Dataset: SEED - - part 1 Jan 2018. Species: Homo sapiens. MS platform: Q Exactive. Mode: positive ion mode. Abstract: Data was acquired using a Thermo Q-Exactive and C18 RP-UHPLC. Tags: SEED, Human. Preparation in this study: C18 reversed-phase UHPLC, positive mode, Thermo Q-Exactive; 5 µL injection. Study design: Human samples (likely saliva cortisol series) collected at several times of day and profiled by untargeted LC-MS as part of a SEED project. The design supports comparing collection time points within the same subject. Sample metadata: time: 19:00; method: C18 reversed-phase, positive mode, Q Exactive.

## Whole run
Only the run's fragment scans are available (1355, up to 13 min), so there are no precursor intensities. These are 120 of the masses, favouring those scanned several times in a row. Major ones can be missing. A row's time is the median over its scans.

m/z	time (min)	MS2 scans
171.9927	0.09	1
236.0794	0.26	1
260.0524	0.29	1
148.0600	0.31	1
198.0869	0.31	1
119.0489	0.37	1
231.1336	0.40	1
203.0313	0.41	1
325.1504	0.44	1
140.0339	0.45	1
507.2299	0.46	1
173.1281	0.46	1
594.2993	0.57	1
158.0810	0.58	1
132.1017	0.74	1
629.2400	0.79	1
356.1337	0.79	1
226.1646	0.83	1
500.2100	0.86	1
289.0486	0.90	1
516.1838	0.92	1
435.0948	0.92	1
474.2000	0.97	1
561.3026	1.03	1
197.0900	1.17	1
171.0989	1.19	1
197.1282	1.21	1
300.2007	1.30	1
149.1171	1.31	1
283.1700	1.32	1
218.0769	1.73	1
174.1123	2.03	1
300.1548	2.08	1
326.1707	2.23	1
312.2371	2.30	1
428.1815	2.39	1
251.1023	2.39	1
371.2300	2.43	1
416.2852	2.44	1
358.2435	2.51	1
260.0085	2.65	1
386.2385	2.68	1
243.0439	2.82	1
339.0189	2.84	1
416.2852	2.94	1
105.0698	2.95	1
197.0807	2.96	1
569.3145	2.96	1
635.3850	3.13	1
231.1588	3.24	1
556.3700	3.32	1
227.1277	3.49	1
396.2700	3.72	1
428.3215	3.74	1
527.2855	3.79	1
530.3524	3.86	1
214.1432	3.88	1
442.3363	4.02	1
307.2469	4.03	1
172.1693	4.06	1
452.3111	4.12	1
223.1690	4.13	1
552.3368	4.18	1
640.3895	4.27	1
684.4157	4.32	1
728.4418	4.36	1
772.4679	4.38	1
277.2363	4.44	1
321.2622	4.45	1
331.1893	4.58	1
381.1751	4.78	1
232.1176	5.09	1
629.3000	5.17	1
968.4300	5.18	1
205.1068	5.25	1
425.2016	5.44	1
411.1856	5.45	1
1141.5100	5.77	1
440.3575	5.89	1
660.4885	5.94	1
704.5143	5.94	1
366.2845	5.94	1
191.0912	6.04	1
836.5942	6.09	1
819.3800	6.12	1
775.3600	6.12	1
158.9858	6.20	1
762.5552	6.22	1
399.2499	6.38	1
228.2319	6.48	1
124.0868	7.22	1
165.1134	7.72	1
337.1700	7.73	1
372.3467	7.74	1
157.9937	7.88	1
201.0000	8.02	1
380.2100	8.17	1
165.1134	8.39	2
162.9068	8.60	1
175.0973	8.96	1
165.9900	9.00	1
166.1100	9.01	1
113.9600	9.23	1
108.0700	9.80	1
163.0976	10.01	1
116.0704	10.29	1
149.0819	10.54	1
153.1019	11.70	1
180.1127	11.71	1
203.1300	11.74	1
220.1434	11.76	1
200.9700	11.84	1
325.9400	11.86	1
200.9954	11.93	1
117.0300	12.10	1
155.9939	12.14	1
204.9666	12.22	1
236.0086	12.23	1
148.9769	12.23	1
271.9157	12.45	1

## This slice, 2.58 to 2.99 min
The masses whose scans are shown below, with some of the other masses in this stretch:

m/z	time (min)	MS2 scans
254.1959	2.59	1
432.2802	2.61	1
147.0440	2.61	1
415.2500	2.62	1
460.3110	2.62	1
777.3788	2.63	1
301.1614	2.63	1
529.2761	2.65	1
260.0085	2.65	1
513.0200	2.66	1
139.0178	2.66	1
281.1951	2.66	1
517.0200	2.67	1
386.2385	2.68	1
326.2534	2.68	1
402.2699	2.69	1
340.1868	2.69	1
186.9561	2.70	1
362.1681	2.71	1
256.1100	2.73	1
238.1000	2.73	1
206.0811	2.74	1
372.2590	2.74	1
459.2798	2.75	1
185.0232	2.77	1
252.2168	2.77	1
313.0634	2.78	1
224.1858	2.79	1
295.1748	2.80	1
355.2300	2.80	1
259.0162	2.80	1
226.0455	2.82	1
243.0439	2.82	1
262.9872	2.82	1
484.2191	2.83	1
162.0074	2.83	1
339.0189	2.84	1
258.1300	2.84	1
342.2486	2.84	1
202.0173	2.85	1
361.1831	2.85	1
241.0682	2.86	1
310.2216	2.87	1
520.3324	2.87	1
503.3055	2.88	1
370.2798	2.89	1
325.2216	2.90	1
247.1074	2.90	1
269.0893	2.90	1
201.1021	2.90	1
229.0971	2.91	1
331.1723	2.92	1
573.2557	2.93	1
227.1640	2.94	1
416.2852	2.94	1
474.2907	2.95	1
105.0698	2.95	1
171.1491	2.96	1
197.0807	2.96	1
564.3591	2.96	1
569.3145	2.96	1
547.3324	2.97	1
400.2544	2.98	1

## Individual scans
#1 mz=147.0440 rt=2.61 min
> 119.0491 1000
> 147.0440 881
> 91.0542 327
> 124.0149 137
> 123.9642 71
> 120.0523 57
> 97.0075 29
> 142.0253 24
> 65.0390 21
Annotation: Composition C9H7O2+; not identified further. Estimated probability 1.00.
Fragment ions: m/z 147.0440 precursor; m/z 119.0491 C8H7O+ (CO lost); m/z 91.0542 C7H7+ (C2O2 lost)

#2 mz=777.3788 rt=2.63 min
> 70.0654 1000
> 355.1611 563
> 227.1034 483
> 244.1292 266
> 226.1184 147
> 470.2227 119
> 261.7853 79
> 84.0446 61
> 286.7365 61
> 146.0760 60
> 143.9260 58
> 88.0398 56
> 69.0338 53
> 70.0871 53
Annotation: Fragments with one fitting formula: 88.0398 C3H6NO2+, 84.0446 C4H6NO+, 70.0654 C4H8N+, 69.0338 C4H5O+. Possible markers: 70.0654 (proline immonium).

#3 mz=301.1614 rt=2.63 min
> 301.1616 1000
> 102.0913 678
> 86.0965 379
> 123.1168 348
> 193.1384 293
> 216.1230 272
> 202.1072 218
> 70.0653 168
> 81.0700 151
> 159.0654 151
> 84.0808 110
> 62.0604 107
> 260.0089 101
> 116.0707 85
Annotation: Fragments with one fitting formula: 123.1168 C9H15+, 102.0913 C5H12NO+, 86.0965 C5H12N+, 84.0808 C5H10N+, 81.0700 C6H9+, 70.0653 C4H8N+, 62.0604 C2H8NO+. Possible markers: 86.0965 (leucine or isoleucine immonium), 84.0808 (lysine or pipecolate immonium), 70.0653 (proline immonium).

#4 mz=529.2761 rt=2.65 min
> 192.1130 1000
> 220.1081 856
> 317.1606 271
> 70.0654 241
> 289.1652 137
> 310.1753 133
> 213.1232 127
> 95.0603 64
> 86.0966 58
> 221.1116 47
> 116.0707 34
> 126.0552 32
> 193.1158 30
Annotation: Fragments with one fitting formula: 95.0603 C5H7N2+, 86.0966 C5H12N+, 70.0654 C4H8N+. Possible markers: 70.0654 (proline immonium).

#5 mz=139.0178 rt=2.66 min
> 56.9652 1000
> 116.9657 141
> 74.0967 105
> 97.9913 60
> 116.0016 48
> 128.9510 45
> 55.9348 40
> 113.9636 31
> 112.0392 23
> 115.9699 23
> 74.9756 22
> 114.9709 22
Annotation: Reads as inorganic or metal-containing ion. Estimated probability 0.80.

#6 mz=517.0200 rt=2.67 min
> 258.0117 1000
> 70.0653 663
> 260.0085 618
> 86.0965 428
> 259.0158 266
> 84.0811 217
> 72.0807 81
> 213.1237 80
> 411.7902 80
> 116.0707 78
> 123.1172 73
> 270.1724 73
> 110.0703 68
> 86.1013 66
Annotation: Fragments with one fitting formula: 123.1172 C9H15+, 116.0707 C5H10NO2+, 86.0965 C5H12N+, 84.0811 C5H10N+, 72.0807 C4H10N+, 70.0653 C4H8N+. Possible markers: 86.0965 (leucine or isoleucine immonium), 84.0811 (lysine or pipecolate immonium), 70.0653 (proline immonium). Ranked ion formulas (unconfirmed): C18H17N2O12S2+ 0.17.

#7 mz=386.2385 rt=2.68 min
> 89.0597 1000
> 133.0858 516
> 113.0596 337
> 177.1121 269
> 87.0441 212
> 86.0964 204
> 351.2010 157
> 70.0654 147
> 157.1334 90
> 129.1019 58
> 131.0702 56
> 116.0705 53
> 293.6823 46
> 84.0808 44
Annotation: Composition C16H36NO9+; not identified further. This scan alone may not settle the call. Estimated probability 0.96.
Fragment ions: m/z 351.2010 C16H31O8+ (H2O + NH3 lost); m/z 177.1121 C8H17O4+; m/z 133.0858 C6H13O3+; m/z 131.0702 C6H11O3+; m/z 113.0596 C6H9O2+; m/z 89.0597 C4H9O2+; m/z 87.0441 C4H7O2+

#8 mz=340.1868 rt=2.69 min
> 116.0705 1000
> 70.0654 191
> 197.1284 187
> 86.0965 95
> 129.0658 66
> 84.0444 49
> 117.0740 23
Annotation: [M+H]+ of C16H25N3O5; a weak lead is CCC(C)C(NC(=O)C1CCC(=O)N1)C(=O)N1CCCC1C(=O)O or something close to it. Estimated probability 0.60.
Fragment ions: m/z 197.1284 C10H17N2O2+; m/z 129.0658 C5H9N2O2+; m/z 116.0705 C5H10NO2+; m/z 86.0965 C5H12N+; m/z 84.0444 C4H6NO+; m/z 70.0654 C4H8N+

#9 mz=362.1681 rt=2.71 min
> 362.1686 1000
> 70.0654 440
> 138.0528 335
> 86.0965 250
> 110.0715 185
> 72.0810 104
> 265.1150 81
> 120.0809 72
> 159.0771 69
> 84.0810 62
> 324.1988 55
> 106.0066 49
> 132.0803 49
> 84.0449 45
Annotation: Comes out with scan 8, and together they fit one molecule, C16H25N3O5, as [M+H]+ there and [M+Na]+ here. [M+Na]+ of C16H25N3O5; a weak lead is CCC(C)C(NC(=O)C1CCC(=O)N1)C(=O)N1CCCC1C(=O)O or something close to it. This ion alone may not settle the call. Estimated probability 0.55.
Fragment ions: m/z 362.1686 precursor; m/z 265.1150 C11H18N2NaO4+ (C5H7NO lost); m/z 138.0528 C5H9NNaO2+; m/z 132.0803 C9H10N+; m/z 120.0809 C8H10N+; m/z 110.0715 C5H8N3+; m/z 86.0965 C5H12N+; m/z 84.0810 C5H10N+; m/z 84.0449 C4H6NO+; m/z 72.0810 C4H10N+; m/z 70.0654 C4H8N+

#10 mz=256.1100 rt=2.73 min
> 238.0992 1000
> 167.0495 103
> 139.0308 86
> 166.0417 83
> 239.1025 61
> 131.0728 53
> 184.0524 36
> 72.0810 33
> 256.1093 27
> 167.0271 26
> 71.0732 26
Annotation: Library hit: Radafaxine; C13H18ClNO2; [M+H]+; O1CC(C)(C)NC(C)C1(O)c1cccc(Cl)c1. Could also be hydroxybupropion (CC(NC(C)(C)CO)C(=O)c1cccc(Cl)c1).
Fragment ions: m/z 256.1093 precursor; m/z 238.0992 C13H17ClNO+ (H2O lost); m/z 184.0524 C9H11ClNO+ (C4H8O lost); m/z 167.0495 C9H10ClN+•; m/z 166.0417 C9H9ClN+ (C4H10O2 lost); m/z 139.0308 C8H8Cl+; m/z 72.0810 C4H10N+

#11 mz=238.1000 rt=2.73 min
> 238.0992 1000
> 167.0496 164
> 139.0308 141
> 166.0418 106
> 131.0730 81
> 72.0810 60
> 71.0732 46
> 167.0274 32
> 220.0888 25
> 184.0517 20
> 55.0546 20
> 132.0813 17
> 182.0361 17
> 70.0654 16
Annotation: Comes out with scan 10, and the two masses fit one molecule, C13H18ClNO2, as [M+H]+ there and [M+H-H2O]+ here. That would make the ion C13H17ClNO+.
Fragment ions: m/z 238.0992 precursor; m/z 220.0888 C13H15ClN+ (H2O lost); m/z 184.0517 C9H11ClNO+ (C4H6 lost); m/z 182.0361 C9H9ClNO+ (C4H8 lost); m/z 167.0496 C9H10ClN+•; m/z 166.0418 C9H9ClN+ (C4H8O lost); m/z 139.0308 C8H8Cl+ (C5H9NO lost); m/z 132.0813 C9H10N+; m/z 131.0730 C9H9N+•; m/z 72.0810 C4H10N+; m/z 70.0654 C4H8N+; m/z 55.0546 C4H7+

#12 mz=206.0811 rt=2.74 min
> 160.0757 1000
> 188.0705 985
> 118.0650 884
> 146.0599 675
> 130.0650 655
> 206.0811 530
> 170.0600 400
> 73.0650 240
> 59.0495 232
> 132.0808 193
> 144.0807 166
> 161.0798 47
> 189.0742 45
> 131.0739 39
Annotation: Putatively Indolelactic acid (C11H11NO3, [M+H]+): O=C(O)C(O)Cc1c[nH]c2ccccc12.
Fragment ions: m/z 206.0811 precursor; m/z 188.0705 C11H10NO2+ (H2O lost); m/z 170.0600 C11H8NO+ (2 H2O lost); m/z 160.0757 C10H10NO+ (CH2O2 lost); m/z 146.0599 C9H8NO+ (C2H4O2 lost); m/z 144.0807 C10H10N+ (CH2O3 lost); m/z 132.0808 C9H10N+ (C2H2O3 lost); m/z 130.0650 C9H8N+ indolylmethyl (quinolinium); m/z 118.0650 C8H8N+ (C3H4O3 lost)

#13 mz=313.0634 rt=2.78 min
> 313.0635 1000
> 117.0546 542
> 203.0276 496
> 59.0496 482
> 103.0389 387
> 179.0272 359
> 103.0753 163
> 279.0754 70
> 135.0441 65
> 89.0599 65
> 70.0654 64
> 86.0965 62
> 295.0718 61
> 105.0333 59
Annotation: Mass differences fit H2S to 279.0754. Ranked ion formulas (unconfirmed): C16H13N2O3S+ 0.72; C10H14N2NaO8+ 0.25. If right, neutral C16H12N2O3S, [M+H]+. Under C16H13N2O3S+: assigned product ions: 279.0754 C16H11N2O3+, 203.0276 C10H7N2OS+, 179.0272 C8H7N2OS+, 135.0441 C8H7O2+, 105.0333 C7H5O+, 103.0389 C4H7O3+.

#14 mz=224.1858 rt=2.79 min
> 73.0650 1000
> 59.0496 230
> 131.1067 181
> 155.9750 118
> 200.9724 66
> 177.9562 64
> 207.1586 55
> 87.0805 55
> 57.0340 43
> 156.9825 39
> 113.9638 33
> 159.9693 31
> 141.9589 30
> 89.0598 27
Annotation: Ion C10H26NO4+, likely [M+NH4]+ of C10H22O4; structure open. Estimated probability 0.99.
Fragment ions: m/z 207.1586 C10H23O4+ (NH3 lost); m/z 131.1067 C7H15O2+; m/z 87.0805 C5H11O+; m/z 73.0650 C4H9O+; m/z 59.0496 C3H7O+; m/z 57.0340 C3H5O+
Candidates for C10H22O4 [M+NH4]+, with the chance of each: COCC(C)OCC(C)OCC(C)O (0.10); 3-[3-(3-methoxypropoxy)propoxy]propan-1-ol, COCCCOCCCOCCCO (0.09); not listed (0.81)

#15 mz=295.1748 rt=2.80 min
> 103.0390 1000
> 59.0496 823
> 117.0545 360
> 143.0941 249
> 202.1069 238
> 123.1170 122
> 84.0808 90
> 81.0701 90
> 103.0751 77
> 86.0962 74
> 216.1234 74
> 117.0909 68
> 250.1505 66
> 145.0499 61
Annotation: Ion C13H27O7+, likely [M+H]+ of C13H26O7; structure open. This scan alone may not settle the call. Estimated probability 0.88.
Fragment ions: m/z 145.0499 C6H9O4+; m/z 123.1170 C9H15+; m/z 117.0909 C6H13O2+; m/z 117.0545 C5H9O3+; m/z 103.0751 C5H11O2+; m/z 103.0390 C4H7O3+; m/z 81.0701 C6H9+; m/z 59.0496 C3H7O+

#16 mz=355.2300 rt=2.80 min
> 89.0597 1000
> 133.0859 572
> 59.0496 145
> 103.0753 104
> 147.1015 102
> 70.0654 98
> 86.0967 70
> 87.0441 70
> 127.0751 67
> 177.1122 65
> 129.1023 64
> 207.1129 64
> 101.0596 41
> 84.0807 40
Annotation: Ion C16H35O8+, likely [M+H]+ of C16H34O8; structure open. Estimated probability 0.96. Class: Organooxygen compounds.
Fragment ions: m/z 177.1122 C8H17O4+; m/z 147.1015 C7H15O3+; m/z 133.0859 C6H13O3+; m/z 127.0751 C7H11O2+; m/z 103.0753 C5H11O2+; m/z 101.0596 C5H9O2+; m/z 89.0597 C4H9O2+; m/z 87.0441 C4H7O2+; m/z 59.0496 C3H7O+
Candidates for C16H34O8 [M+H]+, with the chance of each: COCCOCCOCCOCCOCCOCCOCCOC (0.23); COCCOCCOCCOCCOCCOCCOCCCO (0.05); not listed (0.72)

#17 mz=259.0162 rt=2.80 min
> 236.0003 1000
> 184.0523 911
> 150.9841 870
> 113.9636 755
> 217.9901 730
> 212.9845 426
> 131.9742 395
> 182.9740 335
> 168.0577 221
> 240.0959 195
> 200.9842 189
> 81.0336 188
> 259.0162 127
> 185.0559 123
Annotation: Reads as inorganic or metal-containing ion. Estimated probability 0.80.

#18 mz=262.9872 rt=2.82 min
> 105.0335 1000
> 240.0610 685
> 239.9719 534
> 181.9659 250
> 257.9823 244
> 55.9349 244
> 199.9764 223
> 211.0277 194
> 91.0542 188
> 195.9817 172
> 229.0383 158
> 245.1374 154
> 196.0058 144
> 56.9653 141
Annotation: No confident match or formula.

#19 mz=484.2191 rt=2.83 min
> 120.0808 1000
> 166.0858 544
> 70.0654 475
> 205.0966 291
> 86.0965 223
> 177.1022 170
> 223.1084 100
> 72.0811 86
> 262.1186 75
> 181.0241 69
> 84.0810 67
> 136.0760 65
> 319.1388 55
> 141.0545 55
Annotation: Ion C24H30N5O6+, likely [M+H]+ of C24H29N5O6; structure open. Estimated probability 1.00.
Fragment ions: m/z 319.1388 C15H19N4O4+; m/z 262.1186 C13H16N3O3+; m/z 223.1084 C11H15N2O3+; m/z 205.0966 C11H13N2O2+; m/z 181.0241 C7H5N2O4+; m/z 177.1022 C10H13N2O+; m/z 166.0858 C9H12NO2+; m/z 141.0545 C7H9O3+; m/z 136.0760 C8H10NO+; m/z 120.0808 C8H10N+; m/z 86.0965 C5H12N+; m/z 84.0810 C5H10N+; m/z 72.0811 C4H10N+; m/z 70.0654 C4H8N+
Candidates for C24H29N5O6 [M+H]+, with the chance of each: NCC(=O)NC(Cc1ccccc1)C(=O)NCC(=O)NCC(=O)NC(Cc1ccccc1)C(=O)O (0.34); NC(Cc1ccccc1)C(=O)NCC(=O)NCC(=O)NCC(=O)NC(Cc1ccccc1)C(=O)O (in silico) (0.15); not listed (0.51)

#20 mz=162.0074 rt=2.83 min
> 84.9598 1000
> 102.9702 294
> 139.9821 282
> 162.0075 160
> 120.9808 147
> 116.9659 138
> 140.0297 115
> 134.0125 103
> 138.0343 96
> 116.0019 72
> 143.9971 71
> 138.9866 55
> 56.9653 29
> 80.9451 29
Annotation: Reads as metal adduct ion. Estimated probability 0.64.

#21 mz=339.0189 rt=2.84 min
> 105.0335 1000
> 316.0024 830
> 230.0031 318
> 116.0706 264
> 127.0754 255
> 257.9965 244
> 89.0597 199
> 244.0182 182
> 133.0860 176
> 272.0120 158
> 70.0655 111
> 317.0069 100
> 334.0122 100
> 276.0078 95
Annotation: Reads as iron adduct ion (FeC16H13NO4+). Estimated probability 0.54.

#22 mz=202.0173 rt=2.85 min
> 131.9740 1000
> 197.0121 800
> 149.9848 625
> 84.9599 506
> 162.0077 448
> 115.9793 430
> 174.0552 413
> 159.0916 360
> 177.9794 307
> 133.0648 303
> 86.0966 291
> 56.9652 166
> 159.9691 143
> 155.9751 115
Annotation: Mass differences fit C2H6O to 155.9751.

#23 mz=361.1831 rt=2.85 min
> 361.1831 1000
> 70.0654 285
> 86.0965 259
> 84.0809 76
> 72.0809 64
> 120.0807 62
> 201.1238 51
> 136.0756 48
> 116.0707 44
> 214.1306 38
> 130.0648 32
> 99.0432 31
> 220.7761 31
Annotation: Fragments with one fitting formula: 136.0756 C8H10NO+, 130.0648 C9H8N+, 120.0807 C8H10N+, 116.0707 C5H10NO2+, 86.0965 C5H12N+, 84.0809 C5H10N+, 72.0809 C4H10N+, 70.0654 C4H8N+. Possible markers: 136.0756 (tyrosine immonium), 120.0807 (phenylalanine immonium), 86.0965 (leucine or isoleucine immonium).

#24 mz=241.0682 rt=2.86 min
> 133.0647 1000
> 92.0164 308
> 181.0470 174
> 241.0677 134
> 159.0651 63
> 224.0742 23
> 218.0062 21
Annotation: Composition C9H14NaO6+; not identified further. This scan alone may not settle the call. Some main peaks are unassigned, so the spectrum may be mixed.

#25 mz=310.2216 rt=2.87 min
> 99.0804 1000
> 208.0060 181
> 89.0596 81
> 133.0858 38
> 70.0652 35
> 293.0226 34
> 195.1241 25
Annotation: Tentative composition C14H32NO6+. Estimated probability 0.79.
Fragment ions: m/z 99.0804 C6H11O+; m/z 89.0596 C4H9O2+

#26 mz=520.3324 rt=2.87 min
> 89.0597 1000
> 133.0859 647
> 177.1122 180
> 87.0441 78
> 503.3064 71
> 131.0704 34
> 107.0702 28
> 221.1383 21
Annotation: [M+NH4]+ of undecaethylene glycol (C22H46O12); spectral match. OCCOCCOCCOCCOCCOCCOCCOCCOCCOCCOCCO.
Fragment ions: m/z 503.3064 C22H47O12+ (NH3 lost); m/z 221.1383 C10H21O5+; m/z 177.1122 C8H17O4+; m/z 133.0859 C6H13O3+; m/z 131.0704 C6H11O3+; m/z 89.0597 C4H9O2+; m/z 87.0441 C4H7O2+

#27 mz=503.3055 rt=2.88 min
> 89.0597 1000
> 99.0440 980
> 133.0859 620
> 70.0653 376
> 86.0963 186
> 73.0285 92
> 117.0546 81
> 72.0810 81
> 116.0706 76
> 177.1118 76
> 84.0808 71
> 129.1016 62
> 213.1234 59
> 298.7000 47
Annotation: Elutes with scan 26, and the two masses fit one molecule, C22H46O12, as [M+NH4]+ there and [M+H]+ here. From this scan alone: Fragments with one fitting formula: 133.0859 C6H13O3+, 117.0546 C5H9O3+, 116.0706 C5H10NO2+, 99.0440 C5H7O2+, 89.0597 C4H9O2+, 86.0963 C5H12N+, 84.0808 C5H10N+, 73.0285 C3H5O2+, 72.0810 C4H10N+, 70.0653 C4H8N+. Possible markers: 133.0859 (polyethylene glycol unit), 89.0597 (polyethylene glycol unit), 86.0963 (leucine or isoleucine immonium).

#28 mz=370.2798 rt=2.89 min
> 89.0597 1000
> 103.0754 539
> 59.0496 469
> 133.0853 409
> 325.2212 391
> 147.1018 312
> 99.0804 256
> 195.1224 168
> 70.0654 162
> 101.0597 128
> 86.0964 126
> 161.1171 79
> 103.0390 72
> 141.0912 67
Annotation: Tentative composition C17H40NO7+. Estimated probability 0.64.
Fragment ions: m/z 325.2212 C15H33O7+ (C2H7N lost); m/z 195.1224 C8H19O5+; m/z 161.1171 C8H17O3+; m/z 147.1018 C7H15O3+; m/z 141.0912 C8H13O2+; m/z 133.0853 C6H13O3+; m/z 103.0754 C5H11O2+; m/z 103.0390 C4H7O3+; m/z 101.0597 C5H9O2+; m/z 99.0804 C6H11O+; m/z 89.0597 C4H9O2+; m/z 59.0496 C3H7O+
Candidates for C17H36O7 [M+NH4]+, with the chance of each: CCCCOCCOCCOCCOCCOCCOCCOC (0.19); COCCOCCOCCOCCOCCOCCOC(C)(C)C (0.03); not listed (0.78)

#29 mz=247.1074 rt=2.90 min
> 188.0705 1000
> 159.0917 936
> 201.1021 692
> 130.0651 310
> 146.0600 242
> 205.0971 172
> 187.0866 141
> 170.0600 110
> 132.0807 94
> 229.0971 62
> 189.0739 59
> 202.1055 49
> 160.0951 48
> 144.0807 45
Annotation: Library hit: N-Acetyltryptophan; C13H14N2O3; [M+H]+; CC(=O)NC(Cc1c[nH]c2ccccc12)C(=O)O.
Fragment ions: m/z 229.0971 C13H13N2O2+ (H2O lost); m/z 205.0971 C11H13N2O2+ (C2H2O lost); m/z 201.1021 C12H13N2O+ (CH2O2 lost); m/z 188.0705 C11H10NO2+ (C2H5NO lost); m/z 187.0866 C11H11N2O+ (C2H4O2 lost); m/z 170.0600 C11H8NO+ (C2H7NO2 lost); m/z 159.0917 C10H11N2+ tryptophan immonium; m/z 146.0600 C9H8NO+; m/z 144.0807 C10H10N+; m/z 132.0807 C9H10N+; m/z 130.0651 C9H8N+ indolylmethyl (quinolinium)

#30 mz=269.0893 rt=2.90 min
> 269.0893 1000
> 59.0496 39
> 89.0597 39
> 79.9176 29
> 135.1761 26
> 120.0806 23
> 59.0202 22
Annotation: Comes out with scan 29, and the two masses fit one molecule, C13H14N2O3, as [M+H]+ there and [M+Na]+ here. So this ion is probably C13H14N2NaO3+.
Fragment ions: m/z 269.0893 precursor; m/z 120.0806 C8H10N+; m/z 59.0496 C3H7O+

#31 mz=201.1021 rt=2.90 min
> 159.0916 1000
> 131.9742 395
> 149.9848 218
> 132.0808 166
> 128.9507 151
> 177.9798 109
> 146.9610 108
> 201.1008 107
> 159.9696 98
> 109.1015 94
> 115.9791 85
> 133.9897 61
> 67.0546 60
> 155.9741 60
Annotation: Tentative composition C12H13N2O+. Possibly formed in the source. Estimated probability 0.76.
Fragment ions: m/z 201.1008 precursor; m/z 159.0916 C10H11N2+ (C2H2O lost); m/z 132.0808 C9H10N+ (C3H3NO lost); m/z 67.0546 C5H7+

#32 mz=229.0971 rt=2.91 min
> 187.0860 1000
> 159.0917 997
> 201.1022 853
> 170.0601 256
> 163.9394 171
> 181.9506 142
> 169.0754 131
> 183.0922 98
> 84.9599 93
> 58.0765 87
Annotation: Appears at about the same time as scan 29, and the two masses fit one molecule, C13H14N2O3, as [M+H]+ there and [M+H-H2O]+ here. C13H14N2O3, seen as [M+H-H2O]+. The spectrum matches N-Acetyltryptophan, CC(=O)NC(Cc1c[nH]c2ccccc12)C(=O)O (MSI level 2).
Fragment ions: m/z 201.1022 C12H13N2O+ (CO lost); m/z 187.0860 C11H11N2O+ (C2H2O lost); m/z 183.0922 C12H11N2+ (CH2O2 lost); m/z 170.0601 C11H8NO+ (C2H5NO lost); m/z 169.0754 C11H9N2+ (C2H4O2 lost); m/z 159.0917 C10H11N2+ tryptophan immonium

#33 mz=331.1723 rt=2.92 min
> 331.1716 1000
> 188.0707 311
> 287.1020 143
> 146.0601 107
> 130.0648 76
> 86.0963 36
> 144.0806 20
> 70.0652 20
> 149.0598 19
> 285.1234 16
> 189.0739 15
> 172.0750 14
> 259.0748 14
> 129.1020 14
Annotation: Fragments with one fitting formula: 144.0806 C10H10N+, 130.0648 C9H8N+, 86.0963 C5H12N+, 70.0652 C4H8N+. Possible markers: 130.0648 (indole methylene).

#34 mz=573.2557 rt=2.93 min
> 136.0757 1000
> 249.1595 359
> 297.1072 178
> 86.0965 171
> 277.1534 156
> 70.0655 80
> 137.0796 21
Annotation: Composition C28H37N4O9+; not identified further. Estimated probability 1.00.
Fragment ions: m/z 297.1072 C13H17N2O6+; m/z 277.1534 C15H21N2O3+; m/z 249.1595 C14H21N2O2+; m/z 136.0757 C8H10NO+; m/z 86.0965 C5H12N+; m/z 70.0655 C4H8N+

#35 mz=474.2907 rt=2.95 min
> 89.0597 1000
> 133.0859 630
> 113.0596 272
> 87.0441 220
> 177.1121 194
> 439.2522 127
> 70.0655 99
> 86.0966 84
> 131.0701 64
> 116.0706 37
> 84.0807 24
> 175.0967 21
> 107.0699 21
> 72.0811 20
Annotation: Ion C20H44NO11+, likely [M+NH4]+ of C20H40O11; structure open. Estimated probability 0.90.
Fragment ions: m/z 439.2522 C20H39O10+ (H2O + NH3 lost); m/z 177.1121 C8H17O4+; m/z 133.0859 C6H13O3+; m/z 131.0701 C6H11O3+; m/z 113.0596 C6H9O2+; m/z 89.0597 C4H9O2+; m/z 87.0441 C4H7O2+
Candidates for C20H40O11 [M+NH4]+, with the chance of each: O=C(O)CCCOCCOCCOCCOCCOCCOCCOCCOCCO (in silico) (0.07); COC(=O)CCOCCOCCOCCOCCOCCOCCOCCOCCO (0.06); not listed (0.87)

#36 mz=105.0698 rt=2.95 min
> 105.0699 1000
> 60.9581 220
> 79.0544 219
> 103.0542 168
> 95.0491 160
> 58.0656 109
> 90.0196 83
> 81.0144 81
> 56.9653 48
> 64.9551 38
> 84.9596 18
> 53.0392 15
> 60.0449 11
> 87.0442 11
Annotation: Composition C8H9+; not identified further.

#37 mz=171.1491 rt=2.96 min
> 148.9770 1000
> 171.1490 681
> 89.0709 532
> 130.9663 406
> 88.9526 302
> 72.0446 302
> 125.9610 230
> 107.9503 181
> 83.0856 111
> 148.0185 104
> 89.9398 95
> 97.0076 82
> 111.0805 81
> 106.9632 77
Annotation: Tentative composition C9H19N2O+. Some main peaks are unassigned, so the spectrum may be mixed.

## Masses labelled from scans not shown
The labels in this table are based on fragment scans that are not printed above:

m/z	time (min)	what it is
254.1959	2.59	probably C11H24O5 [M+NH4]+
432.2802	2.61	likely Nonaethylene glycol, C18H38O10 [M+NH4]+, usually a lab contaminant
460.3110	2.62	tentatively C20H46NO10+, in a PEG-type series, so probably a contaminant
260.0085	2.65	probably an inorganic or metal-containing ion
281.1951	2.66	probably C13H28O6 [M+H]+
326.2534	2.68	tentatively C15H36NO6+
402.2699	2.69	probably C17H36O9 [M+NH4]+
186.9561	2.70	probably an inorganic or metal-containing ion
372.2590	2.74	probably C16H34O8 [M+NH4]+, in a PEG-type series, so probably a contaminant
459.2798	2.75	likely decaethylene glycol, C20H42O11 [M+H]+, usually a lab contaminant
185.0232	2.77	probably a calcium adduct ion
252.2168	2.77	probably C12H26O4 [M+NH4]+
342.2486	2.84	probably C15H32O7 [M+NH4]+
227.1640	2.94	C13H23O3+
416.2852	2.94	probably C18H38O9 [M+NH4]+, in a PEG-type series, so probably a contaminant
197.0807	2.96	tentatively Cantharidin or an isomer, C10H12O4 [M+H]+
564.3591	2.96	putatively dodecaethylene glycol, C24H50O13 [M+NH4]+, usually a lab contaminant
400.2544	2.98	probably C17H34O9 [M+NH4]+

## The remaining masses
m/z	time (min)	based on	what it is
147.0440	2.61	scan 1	C9H7O2+
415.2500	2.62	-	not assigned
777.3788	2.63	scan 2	not assigned
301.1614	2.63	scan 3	not assigned
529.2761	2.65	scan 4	not assigned
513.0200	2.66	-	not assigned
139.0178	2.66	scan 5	probably an inorganic or metal-containing ion
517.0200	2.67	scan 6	not assigned
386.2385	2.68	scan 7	probably C16H36NO9+
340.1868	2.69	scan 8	tentatively CCC(C)C(NC(=O)C1CCC(=O)N1)C(=O)N1CCCC1C(=O)O or an isomer, C16H25N3O5 [M+H]+
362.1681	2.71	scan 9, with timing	probably [M+Na]+ of the molecule that gives 340.1868 (tentatively CCC(C)C(NC(=O)C1CCC(=O)N1)C(=O)N1CCCC1C(=O)O or an isomer)
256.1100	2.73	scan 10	putatively Radafaxine or an isomer, C13H18ClNO2 [M+H]+
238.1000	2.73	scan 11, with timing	probably [M+H-H2O]+ of the molecule that gives 256.1100 (putatively Radafaxine or an isomer)
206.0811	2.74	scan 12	putatively Indolelactic acid, C11H11NO3 [M+H]+
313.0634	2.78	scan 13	not assigned
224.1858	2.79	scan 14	probably C10H22O4 [M+NH4]+
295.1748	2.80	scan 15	probably C13H26O7 [M+H]+
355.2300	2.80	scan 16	probably C16H34O8 [M+H]+
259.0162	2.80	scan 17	probably an inorganic or metal-containing ion
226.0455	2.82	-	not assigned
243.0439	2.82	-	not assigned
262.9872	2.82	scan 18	not assigned
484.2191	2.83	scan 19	probably C24H29N5O6 [M+H]+
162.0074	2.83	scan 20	probably a metal adduct ion
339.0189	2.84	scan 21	probably an iron adduct ion
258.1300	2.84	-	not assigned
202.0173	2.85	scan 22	not assigned
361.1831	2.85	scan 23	not assigned
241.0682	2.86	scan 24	probably C9H14NaO6+ (the spectrum may be mixed)
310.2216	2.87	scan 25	tentatively C14H32NO6+
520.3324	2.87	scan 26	putatively undecaethylene glycol, C22H46O12 [M+NH4]+, usually a lab contaminant
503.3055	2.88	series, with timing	probably [M+H]+ of the molecule that gives 520.3324 (putatively undecaethylene glycol), usually a lab contaminant
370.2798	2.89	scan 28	tentatively C17H40NO7+
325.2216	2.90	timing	probably [M+H]+ of the molecule that gives 342.2486 (C15H32O7)
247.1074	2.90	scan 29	putatively N-Acetyltryptophan, C13H14N2O3 [M+H]+
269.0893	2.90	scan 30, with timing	probably [M+Na]+ of the molecule that gives 247.1074 (putatively N-Acetyltryptophan)
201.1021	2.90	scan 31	tentatively C12H13N2O+
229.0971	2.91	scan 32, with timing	probably [M+H-H2O]+ of the molecule that gives 247.1074 (putatively N-Acetyltryptophan)
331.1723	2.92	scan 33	not assigned
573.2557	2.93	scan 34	C28H37N4O9+
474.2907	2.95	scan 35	probably C20H40O11 [M+NH4]+
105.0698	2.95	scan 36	probably C8H9+
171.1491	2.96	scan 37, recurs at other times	tentatively C9H19N2O+ (the spectrum may be mixed) (perhaps background, or a peak's tail)
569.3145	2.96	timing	probably [M+Na]+ of the molecule that gives 564.3591 (putatively dodecaethylene glycol), usually a lab contaminant
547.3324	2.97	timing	probably [M+H]+ of the molecule that gives 564.3591 (putatively dodecaethylene glycol), usually a lab contaminant

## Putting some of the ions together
- At 2.69 min, 2 masses probably come from one molecule, tentatively CCC(C)C(NC(=O)C1CCC(=O)N1)C(=O)N1CCCC1C(=O)O or an isomer (C16H25N3O5): 340.1868 [M+H]+ and 362.1681 [M+Na]+.
- At 2.73 min, 2 masses probably come from one molecule, putatively Radafaxine or an isomer (C13H18ClNO2): 256.1100 [M+H]+ and 238.1000 [M+H-H2O]+.
- At 2.84 min, 2 masses probably come from one molecule, C15H32O7: 342.2486 [M+NH4]+ and 325.2216 [M+H]+.
- At 2.87 min, 2 masses probably come from one molecule, putatively undecaethylene glycol (C22H46O12), usually a lab contaminant: 520.3324 [M+NH4]+ and 503.3055 [M+H]+.
- At 2.90 min, 3 masses probably come from one molecule, putatively N-Acetyltryptophan (C13H14N2O3): 247.1074 [M+H]+, 269.0893 [M+Na]+ and 229.0971 [M+H-H2O]+.
- At 2.96 min, 3 masses probably come from one molecule, putatively dodecaethylene glycol (C24H50O13), usually a lab contaminant: 564.3591 [M+NH4]+, 547.3324 [M+H]+ and 569.3145 [M+Na]+.